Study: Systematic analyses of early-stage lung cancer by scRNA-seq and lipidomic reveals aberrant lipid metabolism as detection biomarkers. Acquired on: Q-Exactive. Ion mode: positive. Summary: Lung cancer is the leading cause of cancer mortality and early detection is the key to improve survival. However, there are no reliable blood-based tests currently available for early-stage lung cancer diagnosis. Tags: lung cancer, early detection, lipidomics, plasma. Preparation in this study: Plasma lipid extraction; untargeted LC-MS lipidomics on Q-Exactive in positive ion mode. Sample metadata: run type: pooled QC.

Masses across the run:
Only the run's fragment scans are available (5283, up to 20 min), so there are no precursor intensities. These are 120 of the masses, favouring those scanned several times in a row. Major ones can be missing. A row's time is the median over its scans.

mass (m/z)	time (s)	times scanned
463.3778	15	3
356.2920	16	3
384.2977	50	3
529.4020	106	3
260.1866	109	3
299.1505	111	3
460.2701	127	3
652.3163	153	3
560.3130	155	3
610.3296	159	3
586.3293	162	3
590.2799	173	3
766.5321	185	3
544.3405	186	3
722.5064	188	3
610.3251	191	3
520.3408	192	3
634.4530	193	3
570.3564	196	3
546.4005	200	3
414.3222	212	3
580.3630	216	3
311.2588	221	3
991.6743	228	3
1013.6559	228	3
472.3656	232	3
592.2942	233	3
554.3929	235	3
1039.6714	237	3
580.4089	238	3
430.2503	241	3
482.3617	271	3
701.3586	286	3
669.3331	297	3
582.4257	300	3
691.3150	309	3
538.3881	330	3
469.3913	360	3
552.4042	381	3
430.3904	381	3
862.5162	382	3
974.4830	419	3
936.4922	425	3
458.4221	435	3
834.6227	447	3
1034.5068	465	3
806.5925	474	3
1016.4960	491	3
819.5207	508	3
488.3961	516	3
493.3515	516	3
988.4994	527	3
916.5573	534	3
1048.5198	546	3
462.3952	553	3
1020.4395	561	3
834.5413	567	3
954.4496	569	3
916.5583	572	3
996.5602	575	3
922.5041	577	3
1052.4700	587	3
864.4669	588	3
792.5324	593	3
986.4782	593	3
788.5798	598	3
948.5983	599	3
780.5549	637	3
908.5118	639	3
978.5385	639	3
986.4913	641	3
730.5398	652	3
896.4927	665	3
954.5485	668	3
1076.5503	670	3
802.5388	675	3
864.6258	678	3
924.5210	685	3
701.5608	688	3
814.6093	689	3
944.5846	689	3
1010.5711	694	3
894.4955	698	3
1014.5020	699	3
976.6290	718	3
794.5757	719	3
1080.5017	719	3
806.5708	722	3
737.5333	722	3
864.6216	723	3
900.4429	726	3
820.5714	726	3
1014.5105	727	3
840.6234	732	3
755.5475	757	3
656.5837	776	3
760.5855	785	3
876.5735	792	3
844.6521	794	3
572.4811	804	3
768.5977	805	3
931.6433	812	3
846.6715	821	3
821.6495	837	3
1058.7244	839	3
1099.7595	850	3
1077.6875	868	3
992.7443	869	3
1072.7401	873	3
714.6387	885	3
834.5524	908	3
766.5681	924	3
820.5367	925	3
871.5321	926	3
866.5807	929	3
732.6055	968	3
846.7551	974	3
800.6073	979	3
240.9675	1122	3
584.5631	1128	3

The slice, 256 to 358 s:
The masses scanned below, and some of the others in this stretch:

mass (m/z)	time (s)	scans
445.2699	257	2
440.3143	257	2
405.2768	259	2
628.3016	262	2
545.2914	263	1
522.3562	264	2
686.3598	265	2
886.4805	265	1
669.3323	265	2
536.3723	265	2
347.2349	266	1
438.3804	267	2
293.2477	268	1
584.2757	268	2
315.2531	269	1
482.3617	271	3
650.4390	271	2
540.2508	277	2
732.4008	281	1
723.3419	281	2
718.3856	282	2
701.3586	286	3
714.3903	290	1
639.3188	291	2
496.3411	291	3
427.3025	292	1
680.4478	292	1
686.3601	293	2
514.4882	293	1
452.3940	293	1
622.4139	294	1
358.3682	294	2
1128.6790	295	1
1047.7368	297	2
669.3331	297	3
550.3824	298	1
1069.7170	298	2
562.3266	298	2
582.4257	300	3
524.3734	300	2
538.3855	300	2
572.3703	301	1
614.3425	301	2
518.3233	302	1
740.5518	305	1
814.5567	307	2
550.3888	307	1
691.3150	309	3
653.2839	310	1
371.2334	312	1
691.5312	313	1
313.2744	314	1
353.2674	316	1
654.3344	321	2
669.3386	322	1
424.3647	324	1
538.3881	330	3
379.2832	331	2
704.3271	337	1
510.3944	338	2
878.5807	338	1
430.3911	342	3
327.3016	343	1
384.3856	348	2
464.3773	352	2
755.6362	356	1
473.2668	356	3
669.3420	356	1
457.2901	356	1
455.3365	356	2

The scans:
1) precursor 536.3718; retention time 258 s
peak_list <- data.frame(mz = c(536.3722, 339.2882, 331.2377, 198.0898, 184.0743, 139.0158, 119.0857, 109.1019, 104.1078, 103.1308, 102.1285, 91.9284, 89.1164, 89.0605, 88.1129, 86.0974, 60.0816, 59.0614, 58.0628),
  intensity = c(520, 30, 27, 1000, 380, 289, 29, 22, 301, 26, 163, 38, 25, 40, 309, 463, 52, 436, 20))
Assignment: Fragments are those of a lysophosphatidylcholine. Mass fits LPC 19:1, C27H54NO7P, as [M+H]+.
Peak assignments: 536.3722 = C27H55NO7P+ (precursor) | 198.0898 = C6H17NO4P+ | 139.0158 = C3H8O4P+ | 104.1078 = C5H14NO+ | 102.1285 = C6H16N+ | 88.1129 = C5H14N+ | 86.0974 = C5H12N+ | 60.0816 = C3H10N+

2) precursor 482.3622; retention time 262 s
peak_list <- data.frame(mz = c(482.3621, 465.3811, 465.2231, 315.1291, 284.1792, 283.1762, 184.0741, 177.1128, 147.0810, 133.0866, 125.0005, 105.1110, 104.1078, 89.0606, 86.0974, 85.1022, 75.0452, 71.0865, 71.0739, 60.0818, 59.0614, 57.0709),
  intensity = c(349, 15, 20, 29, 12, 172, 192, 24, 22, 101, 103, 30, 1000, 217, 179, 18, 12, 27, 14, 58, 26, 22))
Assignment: [M+H]+ of C24H52NO6P. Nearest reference: LPC O-16:0; the fit is partial. Class: ether lysophosphatidylcholine.
Peak assignments: 482.3621 = C24H53NO6P+ (precursor) | 125.0005 = C2H6O4P+ | 104.1078 = C5H14NO+ | 86.0974 = C5H12N+ | 85.1022 = C6H13+ | 75.0452 = C3H7O2+ | 71.0865 = C5H11+ | 60.0818 = C3H10N+ | 57.0709 = C4H9+

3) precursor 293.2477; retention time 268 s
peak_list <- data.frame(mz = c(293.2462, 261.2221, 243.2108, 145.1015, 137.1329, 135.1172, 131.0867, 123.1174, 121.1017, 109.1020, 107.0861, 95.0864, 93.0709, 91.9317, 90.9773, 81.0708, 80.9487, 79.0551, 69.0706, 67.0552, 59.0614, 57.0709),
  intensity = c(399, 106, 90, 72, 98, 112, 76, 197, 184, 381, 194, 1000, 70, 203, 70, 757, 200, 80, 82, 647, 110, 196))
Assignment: The ion is C19H33O2+. Estimated probability 1.00. Likely class: Fatty Acyls.
Peak assignments: 293.2462 = C19H33O2+ (precursor) | 261.2221 = C18H29O+ | 243.2108 = C18H27+ | 145.1015 = C11H13+ | 137.1329 = C10H17+ | 135.1172 = C10H15+ | 131.0867 = C10H11+ | 123.1174 = C9H15+ | 121.1017 = C9H13+ | 109.1020 = C8H13+ | 107.0861 = C8H11+ | 95.0864 = C7H11+ | 93.0709 = C7H9+ | 81.0708 = C6H9+ | 79.0551 = C6H7+ | 69.0706 = C5H9+ | 67.0552 = C5H7+ | 57.0709 = C4H9+

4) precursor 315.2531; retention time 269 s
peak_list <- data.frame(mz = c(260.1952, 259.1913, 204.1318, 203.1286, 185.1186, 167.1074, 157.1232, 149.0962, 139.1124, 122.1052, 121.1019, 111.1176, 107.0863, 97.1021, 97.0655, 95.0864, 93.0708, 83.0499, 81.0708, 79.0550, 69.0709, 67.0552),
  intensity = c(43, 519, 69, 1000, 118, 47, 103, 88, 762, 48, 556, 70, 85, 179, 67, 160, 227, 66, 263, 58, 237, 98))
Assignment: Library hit: Dibutyl sebacate; C18H34O4; [M+H]+; C(CCCCCC(=O)OCCCC)CCC(=O)OCCCC. Belongs to Lipids and lipid-like molecules / Fatty Acyls.
Peak assignments: 259.1913 = C14H27O4+ (*OC(=O)CCCCCCCCC(=O)OCCCC) | 203.1286 = C10H19O4+ | 185.1186 = C10H17O3+ | 167.1074 = C10H15O2+ | 157.1232 = C9H17O2+ (*CCCCC(=O)OCCCC) | 149.0962 = C10H13O+ | 139.1124 = C9H15O+ | 121.1019 = C9H13+ | 111.1176 = C8H15+ | 107.0863 = C8H11+ | 97.1021 = C7H13+ | 97.0655 = C6H9O+ | 95.0864 = C7H11+ | 93.0708 = C7H9+ | 83.0499 = C5H7O+ | 81.0708 = C6H9+ | 79.0550 = C6H7+ | 69.0709 = C5H9+ | 67.0552 = C5H7+

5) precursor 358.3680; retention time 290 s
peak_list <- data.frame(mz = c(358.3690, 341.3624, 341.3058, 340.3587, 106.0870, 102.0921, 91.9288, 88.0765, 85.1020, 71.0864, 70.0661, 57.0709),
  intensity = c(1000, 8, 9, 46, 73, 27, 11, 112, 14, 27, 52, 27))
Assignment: The ion is C22H48NO2+. Estimated probability 1.00.
Peak assignments: 358.3690 = C22H48NO2+ (precursor) | 340.3587 = C22H46NO+ | 85.1020 = C6H13+ | 71.0864 = C5H11+ | 57.0709 = C4H9+

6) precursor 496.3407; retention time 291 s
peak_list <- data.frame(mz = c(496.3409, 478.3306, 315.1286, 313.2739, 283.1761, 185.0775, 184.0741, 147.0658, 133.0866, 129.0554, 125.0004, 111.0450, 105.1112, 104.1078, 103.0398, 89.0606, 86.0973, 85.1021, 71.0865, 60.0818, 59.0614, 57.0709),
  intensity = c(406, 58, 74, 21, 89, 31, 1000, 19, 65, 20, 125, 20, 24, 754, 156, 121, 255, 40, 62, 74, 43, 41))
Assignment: Level 3: LPC 16:0 | C24H50NO7P | [M+H]+.
Peak assignments: 496.3409 = C24H51NO7P+ (precursor) | 478.3306 = C24H49NO6P+ | 125.0004 = C2H6O4P+ | 104.1078 = C5H14NO+ | 103.0398 = C4H7O3+ | 86.0973 = C5H12N+ | 71.0865 = C5H11+ | 60.0818 = C3H10N+ | 57.0709 = C4H9+

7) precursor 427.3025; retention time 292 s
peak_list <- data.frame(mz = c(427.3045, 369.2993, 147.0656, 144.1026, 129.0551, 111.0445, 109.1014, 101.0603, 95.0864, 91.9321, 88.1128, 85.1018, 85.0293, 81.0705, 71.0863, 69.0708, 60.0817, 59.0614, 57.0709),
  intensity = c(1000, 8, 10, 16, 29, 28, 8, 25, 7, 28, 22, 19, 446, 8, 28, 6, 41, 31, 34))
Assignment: Likely formula C22H44O6 ([M+Na]+, ion C22H44NaO6+). This ion alone may not settle the call. Estimated probability 0.90.
Peak assignments: 427.3045 = C22H44NaO6+ (precursor) | 129.0551 = C6H9O3+ | 111.0445 = C6H7O2+ | 101.0603 = C5H9O2+ | 85.1018 = C6H13+ | 85.0293 = C4H5O2+ | 71.0863 = C5H11+ | 57.0709 = C4H9+

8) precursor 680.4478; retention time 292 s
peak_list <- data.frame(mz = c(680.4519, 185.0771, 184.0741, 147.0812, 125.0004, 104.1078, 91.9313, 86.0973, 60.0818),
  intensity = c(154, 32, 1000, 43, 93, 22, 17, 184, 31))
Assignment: The ion is C34H67NO10P+. Estimated probability 0.99. Likely class: Glycerophospholipids.
Peak assignments: 680.4519 = C34H67NO10P+ (precursor) | 147.0812 = C10H11O+ | 125.0004 = C2H6O4P+ | 86.0973 = C5H12N+

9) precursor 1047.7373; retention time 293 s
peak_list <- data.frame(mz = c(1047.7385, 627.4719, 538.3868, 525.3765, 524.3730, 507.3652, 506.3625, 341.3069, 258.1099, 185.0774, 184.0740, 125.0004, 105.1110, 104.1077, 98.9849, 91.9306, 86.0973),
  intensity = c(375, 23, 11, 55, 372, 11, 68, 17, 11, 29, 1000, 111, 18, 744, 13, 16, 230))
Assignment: The ion is C52H109N2O14P2+. Estimated probability 0.99. Likely class: Glycerophospholipids.
Peak assignments: 1047.7385 = C52H109N2O14P2+ (precursor) | 506.3625 = C26H53NO6P+ | 125.0004 = C2H6O4P+ | 104.1077 = C5H14NO+ | 86.0973 = C5H12N+

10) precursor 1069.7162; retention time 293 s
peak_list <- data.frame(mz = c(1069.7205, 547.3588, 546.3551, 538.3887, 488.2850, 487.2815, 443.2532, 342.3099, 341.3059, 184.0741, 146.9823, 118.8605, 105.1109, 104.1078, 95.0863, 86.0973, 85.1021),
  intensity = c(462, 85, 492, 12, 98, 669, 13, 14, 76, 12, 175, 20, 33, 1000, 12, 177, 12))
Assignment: The ion is C52H108N2NaO14P2+. Estimated probability 0.99. Likely class: Glycerophospholipids.
Peak assignments: 1069.7205 = C52H108N2NaO14P2+ (precursor) | 104.1078 = C5H14NO+ | 86.0973 = C5H12N+

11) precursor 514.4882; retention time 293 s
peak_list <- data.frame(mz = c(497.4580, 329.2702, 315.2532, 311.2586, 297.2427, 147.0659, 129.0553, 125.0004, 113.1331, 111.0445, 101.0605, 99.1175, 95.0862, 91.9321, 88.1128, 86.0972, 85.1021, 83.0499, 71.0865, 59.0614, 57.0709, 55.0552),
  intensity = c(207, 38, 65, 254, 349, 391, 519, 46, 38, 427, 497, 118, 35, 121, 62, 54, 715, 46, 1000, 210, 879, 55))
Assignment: Likely formula C31H60O4 ([M+NH4]+, ion C31H64NO4+). Estimated probability 0.93. Likely class: Fatty Acyls.
Ranked candidates for C31H60O4 [M+NH4]+: 1-O-dodecyl 6-O-tridecyl hexanedioate, CCCCCCCCCCCCCOC(=O)CCCCC(=O)OCCCCCCCCCCCC (9%) | CC(C)CCCCCCCCCCOC(=O)CCCCC(=O)OCCCCCCCCCC(C)C (in silico) (3%) | something else (88%)
Peak assignments: 497.4580 = C31H61O4+ | 315.2532 = C18H35O4+ | 147.0659 = C6H11O4+ | 129.0553 = C6H9O3+ | 111.0445 = C6H7O2+ | 101.0605 = C5H9O2+ | 99.1175 = C7H15+ | 85.1021 = C6H13+ | 83.0499 = C5H7O+ | 71.0865 = C5H11+ | 57.0709 = C4H9+ | 55.0552 = C4H7+

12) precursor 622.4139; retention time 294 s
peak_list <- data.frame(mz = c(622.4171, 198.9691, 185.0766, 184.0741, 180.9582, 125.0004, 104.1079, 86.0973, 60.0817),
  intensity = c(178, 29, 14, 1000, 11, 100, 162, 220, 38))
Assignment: Tentatively the lipid PC 23:1;O (C31H61NO9P, [M]+). This scan alone may not settle the call. Estimated probability 0.69.
Peak assignments: 622.4171 = C31H61NO9P+ (precursor) | 125.0004 = C2H6O4P+ | 104.1079 = C5H14NO+ | 86.0973 = C5H12N+

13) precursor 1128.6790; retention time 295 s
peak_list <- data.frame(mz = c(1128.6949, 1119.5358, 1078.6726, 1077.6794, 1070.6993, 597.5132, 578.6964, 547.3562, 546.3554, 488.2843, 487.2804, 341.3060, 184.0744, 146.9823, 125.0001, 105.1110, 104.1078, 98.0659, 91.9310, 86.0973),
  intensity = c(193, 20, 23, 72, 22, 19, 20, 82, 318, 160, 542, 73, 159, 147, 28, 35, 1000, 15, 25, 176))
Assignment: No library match. No formula scored well. Fragments with one fitting formula: 104.1078 C5H14NO+, 86.0973 C5H12N+. Possible markers: 104.1078 (choline).

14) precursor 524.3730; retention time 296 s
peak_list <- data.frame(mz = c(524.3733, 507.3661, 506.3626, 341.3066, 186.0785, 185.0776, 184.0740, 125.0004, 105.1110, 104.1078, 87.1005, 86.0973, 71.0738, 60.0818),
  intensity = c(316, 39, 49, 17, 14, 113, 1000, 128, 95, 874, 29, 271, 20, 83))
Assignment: LPC 18:0, C26H54NO7P, [M+H]+; lysophosphatidylcholine by its class-specific fragments.
Peak assignments: 524.3733 = C26H55NO7P+ (precursor) | 506.3626 = C26H53NO6P+ | 125.0004 = C2H6O4P+ | 104.1078 = C5H14NO+ | 86.0973 = C5H12N+ | 60.0818 = C3H10N+

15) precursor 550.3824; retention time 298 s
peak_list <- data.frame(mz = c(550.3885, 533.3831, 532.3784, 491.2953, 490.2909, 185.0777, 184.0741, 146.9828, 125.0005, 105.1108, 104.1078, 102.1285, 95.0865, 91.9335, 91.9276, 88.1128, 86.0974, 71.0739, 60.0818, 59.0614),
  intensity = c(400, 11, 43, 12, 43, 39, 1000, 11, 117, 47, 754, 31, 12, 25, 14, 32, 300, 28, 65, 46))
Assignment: The ion is C28H57NO7P+. Estimated probability 1.00. Likely class: Glycerophospholipids.
Peak assignments: 550.3885 = C28H57NO7P+ (precursor) | 532.3784 = C28H55NO6P+ | 125.0005 = C2H6O4P+ | 104.1078 = C5H14NO+ | 86.0974 = C5H12N+ | 60.0818 = C3H10N+

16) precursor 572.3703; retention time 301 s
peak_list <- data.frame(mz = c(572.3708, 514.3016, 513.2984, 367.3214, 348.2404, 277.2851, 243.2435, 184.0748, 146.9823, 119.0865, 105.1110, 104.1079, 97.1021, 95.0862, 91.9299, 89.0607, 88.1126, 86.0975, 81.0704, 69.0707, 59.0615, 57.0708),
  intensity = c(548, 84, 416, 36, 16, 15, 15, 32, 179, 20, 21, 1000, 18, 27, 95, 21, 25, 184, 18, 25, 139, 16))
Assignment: Likely formula C28H56NO7P ([M+Na]+, ion C28H56NNaO7P+). Estimated probability 0.97. Likely class: Glycerophospholipids.
Peak assignments: 572.3708 = C28H56NNaO7P+ (precursor) | 513.2984 = C25H47NaO7P+ | 146.9823 = C2H5NaO4P+ | 104.1079 = C5H14NO+ | 86.0975 = C5H12N+

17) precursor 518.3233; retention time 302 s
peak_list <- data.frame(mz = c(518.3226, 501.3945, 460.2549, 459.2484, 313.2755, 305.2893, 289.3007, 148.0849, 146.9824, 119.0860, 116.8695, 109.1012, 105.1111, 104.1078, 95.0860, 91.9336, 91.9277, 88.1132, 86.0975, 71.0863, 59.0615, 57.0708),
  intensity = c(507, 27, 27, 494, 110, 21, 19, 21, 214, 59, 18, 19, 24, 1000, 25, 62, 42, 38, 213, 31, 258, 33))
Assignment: C24H50NO7P, seen as [M+Na]+: LPC 16:0. (lysophosphatidylcholine).
Peak assignments: 518.3226 = C24H50NNaO7P+ (precursor) | 459.2484 = C21H41NaO7P+ | 313.2755 = C19H37O3+ | 146.9824 = C2H5NaO4P+ | 104.1078 = C5H14NO+ | 95.0860 = C7H11+ | 86.0975 = C5H12N+ | 71.0863 = C5H11+ | 57.0708 = C4H9+

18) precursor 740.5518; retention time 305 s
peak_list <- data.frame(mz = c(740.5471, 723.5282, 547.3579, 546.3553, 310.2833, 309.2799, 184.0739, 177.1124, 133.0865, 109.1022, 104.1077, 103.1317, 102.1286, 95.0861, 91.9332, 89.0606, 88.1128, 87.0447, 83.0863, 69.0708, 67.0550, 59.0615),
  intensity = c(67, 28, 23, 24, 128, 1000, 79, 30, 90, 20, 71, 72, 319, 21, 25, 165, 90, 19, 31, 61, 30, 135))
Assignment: The ion is C38H78NO12+. Estimated probability 0.98. Likely class: Fatty Acyls.
Peak assignments: 309.2799 = C20H37O2+ | 133.0865 = C6H13O3+ | 89.0606 = C4H9O2+ | 69.0708 = C5H9+

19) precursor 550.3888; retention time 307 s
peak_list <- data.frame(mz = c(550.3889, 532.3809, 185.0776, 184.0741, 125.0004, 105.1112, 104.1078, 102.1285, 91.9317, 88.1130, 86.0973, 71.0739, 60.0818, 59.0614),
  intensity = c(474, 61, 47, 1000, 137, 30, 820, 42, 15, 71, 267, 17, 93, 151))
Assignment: LPC 20:1, C28H56NO7P, [M+H]+; lysophosphatidylcholine by its class-specific fragments.
Peak assignments: 550.3889 = C28H57NO7P+ (precursor) | 532.3809 = C28H55NO6P+ | 125.0004 = C2H6O4P+ | 104.1078 = C5H14NO+ | 102.1285 = C6H16N+ | 88.1130 = C5H14N+ | 86.0973 = C5H12N+ | 60.0818 = C3H10N+

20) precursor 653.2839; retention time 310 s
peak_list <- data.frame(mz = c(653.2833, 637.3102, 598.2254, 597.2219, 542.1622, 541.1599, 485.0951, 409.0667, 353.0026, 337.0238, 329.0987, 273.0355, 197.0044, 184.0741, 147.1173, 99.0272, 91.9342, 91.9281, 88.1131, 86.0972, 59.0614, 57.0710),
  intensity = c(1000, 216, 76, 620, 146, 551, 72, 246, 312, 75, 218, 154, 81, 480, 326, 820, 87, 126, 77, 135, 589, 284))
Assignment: The ion is best explained as C36H40F3N2O6+.
Peak assignments: 653.2833 = C36H40F3N2O6+ (precursor) | 597.2219 = C32H32F3N2O6+ | 541.1599 = C28H24F3N2O6+ | 147.1173 = C11H15+ | 99.0272 = C2H5F2O2+ | 88.1131 = C5H14N+ | 86.0972 = C5H12N+ | 59.0614 = C2H7N2+ | 57.0710 = C4H9+

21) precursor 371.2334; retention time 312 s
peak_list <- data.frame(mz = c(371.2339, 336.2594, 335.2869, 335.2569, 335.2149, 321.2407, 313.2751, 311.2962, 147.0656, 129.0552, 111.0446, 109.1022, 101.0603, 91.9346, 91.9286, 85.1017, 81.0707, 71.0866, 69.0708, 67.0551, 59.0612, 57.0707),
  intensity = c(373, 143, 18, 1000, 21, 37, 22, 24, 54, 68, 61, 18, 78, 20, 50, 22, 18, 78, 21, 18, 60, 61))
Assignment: Likely formula C19H37ClO3 ([M+Na]+, ion C19H37ClNaO3+). Estimated probability 0.92.
Ranked candidates for C19H37ClO3 [M+Na]+: methyl 9-chloro-10-hydroxyoctadecanoate, CCCCCCCCC(O)C(Cl)CCCCCCCC(=O)OC (11%) | methyl 10-chloro-9-hydroxyoctadecanoate, CCCCCCCCC(Cl)C(O)CCCCCCCC(=O)OC (9%) | (3-chloro-2-hydroxypropyl) hexadecanoate, CCCCCCCCCCCCCCCC(=O)OCC(O)CCl (8%) | methyl 11-chloro-12-hydroxyoctadecanoate, CCCCCCC(O)C(Cl)CCCCCCCCCC(=O)OC (6%) | methyl 12-chloro-11-hydroxyoctadecanoate, CCCCCCC(Cl)C(O)CCCCCCCCCC(=O)OC (5%) | something else (61%)
Peak assignments: 371.2339 = C19H37ClNaO3+ (precursor) | 335.2569 = C19H36NaO3+ | 101.0603 = C5H9O2+ | 71.0866 = C5H11+ | 57.0707 = C4H9+

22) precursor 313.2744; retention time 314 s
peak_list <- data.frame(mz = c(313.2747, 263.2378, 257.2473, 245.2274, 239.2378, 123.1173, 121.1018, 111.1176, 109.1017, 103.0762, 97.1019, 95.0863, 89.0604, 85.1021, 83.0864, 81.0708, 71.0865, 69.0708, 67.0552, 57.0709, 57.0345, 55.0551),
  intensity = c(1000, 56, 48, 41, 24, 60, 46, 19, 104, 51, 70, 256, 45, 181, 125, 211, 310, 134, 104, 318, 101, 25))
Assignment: The ion is C19H37O3+. Estimated probability 1.00. Likely class: Glycerolipids.
Peak assignments: 313.2747 = C19H37O3+ (precursor) | 263.2378 = C18H31O+ | 245.2274 = C18H29+ | 239.2378 = C16H31O+ | 123.1173 = C9H15+ | 121.1018 = C9H13+ | 111.1176 = C8H15+ | 109.1017 = C8H13+ | 103.0762 = C5H11O2+ | 97.1019 = C7H13+ | 95.0863 = C7H11+ | 85.1021 = C6H13+ | 83.0864 = C6H11+ | 81.0708 = C6H9+ | 71.0865 = C5H11+ | 69.0708 = C5H9+ | 67.0552 = C5H7+ | 57.0709 = C4H9+ | 57.0345 = C3H5O+ | 55.0551 = C4H7+

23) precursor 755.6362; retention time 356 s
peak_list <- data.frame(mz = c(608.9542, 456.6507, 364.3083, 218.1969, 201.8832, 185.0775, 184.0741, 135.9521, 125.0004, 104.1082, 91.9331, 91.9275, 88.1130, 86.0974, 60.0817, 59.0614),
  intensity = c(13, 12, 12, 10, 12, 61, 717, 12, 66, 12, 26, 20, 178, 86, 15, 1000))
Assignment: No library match. No formula scored well. Fragments with one fitting formula: 88.1130 C5H14N+, 86.0974 C5H12N+, 59.0614 C2H7N2+.

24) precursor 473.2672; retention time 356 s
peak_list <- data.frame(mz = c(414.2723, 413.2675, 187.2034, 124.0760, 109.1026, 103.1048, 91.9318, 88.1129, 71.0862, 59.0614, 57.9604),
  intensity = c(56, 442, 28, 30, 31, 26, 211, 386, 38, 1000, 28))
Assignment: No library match. Formula candidates: C23H41N2O6S+, score 0.12. Fragments with one fitting formula: 88.1129 C5H14N+, 59.0614 C2H7N2+.

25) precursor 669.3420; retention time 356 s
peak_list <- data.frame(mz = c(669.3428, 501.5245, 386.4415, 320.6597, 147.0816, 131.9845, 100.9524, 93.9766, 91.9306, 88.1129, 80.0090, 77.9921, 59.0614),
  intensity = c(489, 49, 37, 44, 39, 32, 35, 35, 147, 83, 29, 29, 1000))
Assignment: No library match. No formula scored well. Fragments with one fitting formula: 88.1129 C5H14N+, 59.0614 C2H7N2+.

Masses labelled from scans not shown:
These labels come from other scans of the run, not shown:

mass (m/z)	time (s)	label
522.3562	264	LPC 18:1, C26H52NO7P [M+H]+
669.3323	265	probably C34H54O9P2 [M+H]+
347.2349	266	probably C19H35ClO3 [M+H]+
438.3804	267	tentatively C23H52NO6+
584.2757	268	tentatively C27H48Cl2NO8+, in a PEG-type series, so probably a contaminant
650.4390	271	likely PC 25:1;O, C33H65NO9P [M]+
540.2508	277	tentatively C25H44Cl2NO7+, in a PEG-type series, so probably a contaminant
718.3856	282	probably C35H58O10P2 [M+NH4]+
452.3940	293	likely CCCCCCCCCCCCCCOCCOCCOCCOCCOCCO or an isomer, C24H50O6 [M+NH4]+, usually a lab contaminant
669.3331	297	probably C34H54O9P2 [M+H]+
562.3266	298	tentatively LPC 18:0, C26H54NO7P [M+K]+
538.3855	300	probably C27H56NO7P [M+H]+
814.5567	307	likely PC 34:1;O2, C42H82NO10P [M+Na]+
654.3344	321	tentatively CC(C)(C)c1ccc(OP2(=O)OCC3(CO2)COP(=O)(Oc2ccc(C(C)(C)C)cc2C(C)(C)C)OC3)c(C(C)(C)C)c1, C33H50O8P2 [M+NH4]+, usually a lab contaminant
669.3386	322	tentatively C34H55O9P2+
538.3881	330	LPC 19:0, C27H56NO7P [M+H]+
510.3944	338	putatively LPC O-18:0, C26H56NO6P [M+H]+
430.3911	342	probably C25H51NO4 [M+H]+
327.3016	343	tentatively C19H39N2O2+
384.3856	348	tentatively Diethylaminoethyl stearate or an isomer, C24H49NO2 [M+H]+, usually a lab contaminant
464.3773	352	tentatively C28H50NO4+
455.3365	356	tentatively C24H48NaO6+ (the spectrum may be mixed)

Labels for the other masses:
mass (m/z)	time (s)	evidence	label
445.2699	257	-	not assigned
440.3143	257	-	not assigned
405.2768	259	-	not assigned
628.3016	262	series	likely a PEG-type polymer or detergent, one of a series with steps of C2H4O
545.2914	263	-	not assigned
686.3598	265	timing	probably [M+NH4]+ of the molecule that gives 669.3323 (C34H54O9P2)
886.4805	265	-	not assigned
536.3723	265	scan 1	LPC 19:1, C27H54NO7P [M+H]+
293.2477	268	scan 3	C19H33O2+
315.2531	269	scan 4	putatively Dibutyl sebacate, C18H34O4 [M+H]+, usually a lab contaminant
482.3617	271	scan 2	tentatively LPC O-16:0 or an isomer, C24H52NO6P [M+H]+
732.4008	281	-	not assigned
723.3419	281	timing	probably [M+Na]+ of the molecule that gives 718.3856 (C35H58O10P2)
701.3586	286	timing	probably [M+H]+ of the molecule that gives 718.3856 (C35H58O10P2)
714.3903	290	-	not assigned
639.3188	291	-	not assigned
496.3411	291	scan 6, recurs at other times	LPC 16:0, C24H50NO7P [M+H]+ (perhaps background, or a peak's tail)
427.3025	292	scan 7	probably C22H44O6 [M+Na]+
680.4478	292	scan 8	C34H67NO10P+
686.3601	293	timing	probably [M+NH4]+ of the molecule that gives 669.3331 (C34H54O9P2)
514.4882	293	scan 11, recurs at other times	probably C31H60O4 [M+NH4]+ (perhaps background, or a peak's tail)
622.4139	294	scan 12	tentatively PC 23:1;O, C31H61NO9P [M]+
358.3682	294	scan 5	C22H48NO2+
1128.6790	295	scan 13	not assigned
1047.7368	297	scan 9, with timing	probably [2M+H]+ of the molecule that gives 562.3266 (tentatively LPC 18:0)
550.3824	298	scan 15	C28H57NO7P+
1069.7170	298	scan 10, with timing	probably [2M+Na]+ of the molecule that gives 562.3266 (tentatively LPC 18:0)
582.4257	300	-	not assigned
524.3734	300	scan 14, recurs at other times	LPC 18:0, C26H54NO7P [M+H]+ (perhaps background, or a peak's tail)
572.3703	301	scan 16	probably C28H56NO7P [M+Na]+
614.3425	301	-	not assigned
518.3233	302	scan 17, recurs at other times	putatively LPC 16:0, C24H50NO7P [M+Na]+ (perhaps background, or a peak's tail)
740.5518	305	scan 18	C38H78NO12+
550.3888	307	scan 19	LPC 20:1, C28H56NO7P [M+H]+
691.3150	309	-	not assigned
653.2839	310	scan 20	C36H40F3N2O6+
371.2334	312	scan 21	probably C19H37ClO3 [M+Na]+
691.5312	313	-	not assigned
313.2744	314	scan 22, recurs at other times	C19H37O3+ (perhaps background, or a peak's tail)
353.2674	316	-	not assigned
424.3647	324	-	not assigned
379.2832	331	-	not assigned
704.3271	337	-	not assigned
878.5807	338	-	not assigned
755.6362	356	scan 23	not assigned
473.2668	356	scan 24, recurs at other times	not assigned (perhaps background, or a peak's tail)
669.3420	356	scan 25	not assigned
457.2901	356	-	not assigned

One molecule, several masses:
- At 265 s, 2 masses probably come from one molecule, C34H54O9P2: 669.3323 [M+H]+ and 686.3598 [M+NH4]+.
- At 282 s, 3 masses probably come from one molecule, C35H58O10P2: 718.3856 [M+NH4]+, 701.3586 [M+H]+ and 723.3419 [M+Na]+.
- At 297 s, 2 masses probably come from one molecule, C34H54O9P2: 669.3331 [M+H]+ and 686.3601 [M+NH4]+.
- At 298 s, 3 masses probably come from one molecule, tentatively LPC 18:0 (C26H54NO7P): 562.3266 [M+K]+, 1047.7368 [2M+H]+ and 1069.7170 [2M+Na]+.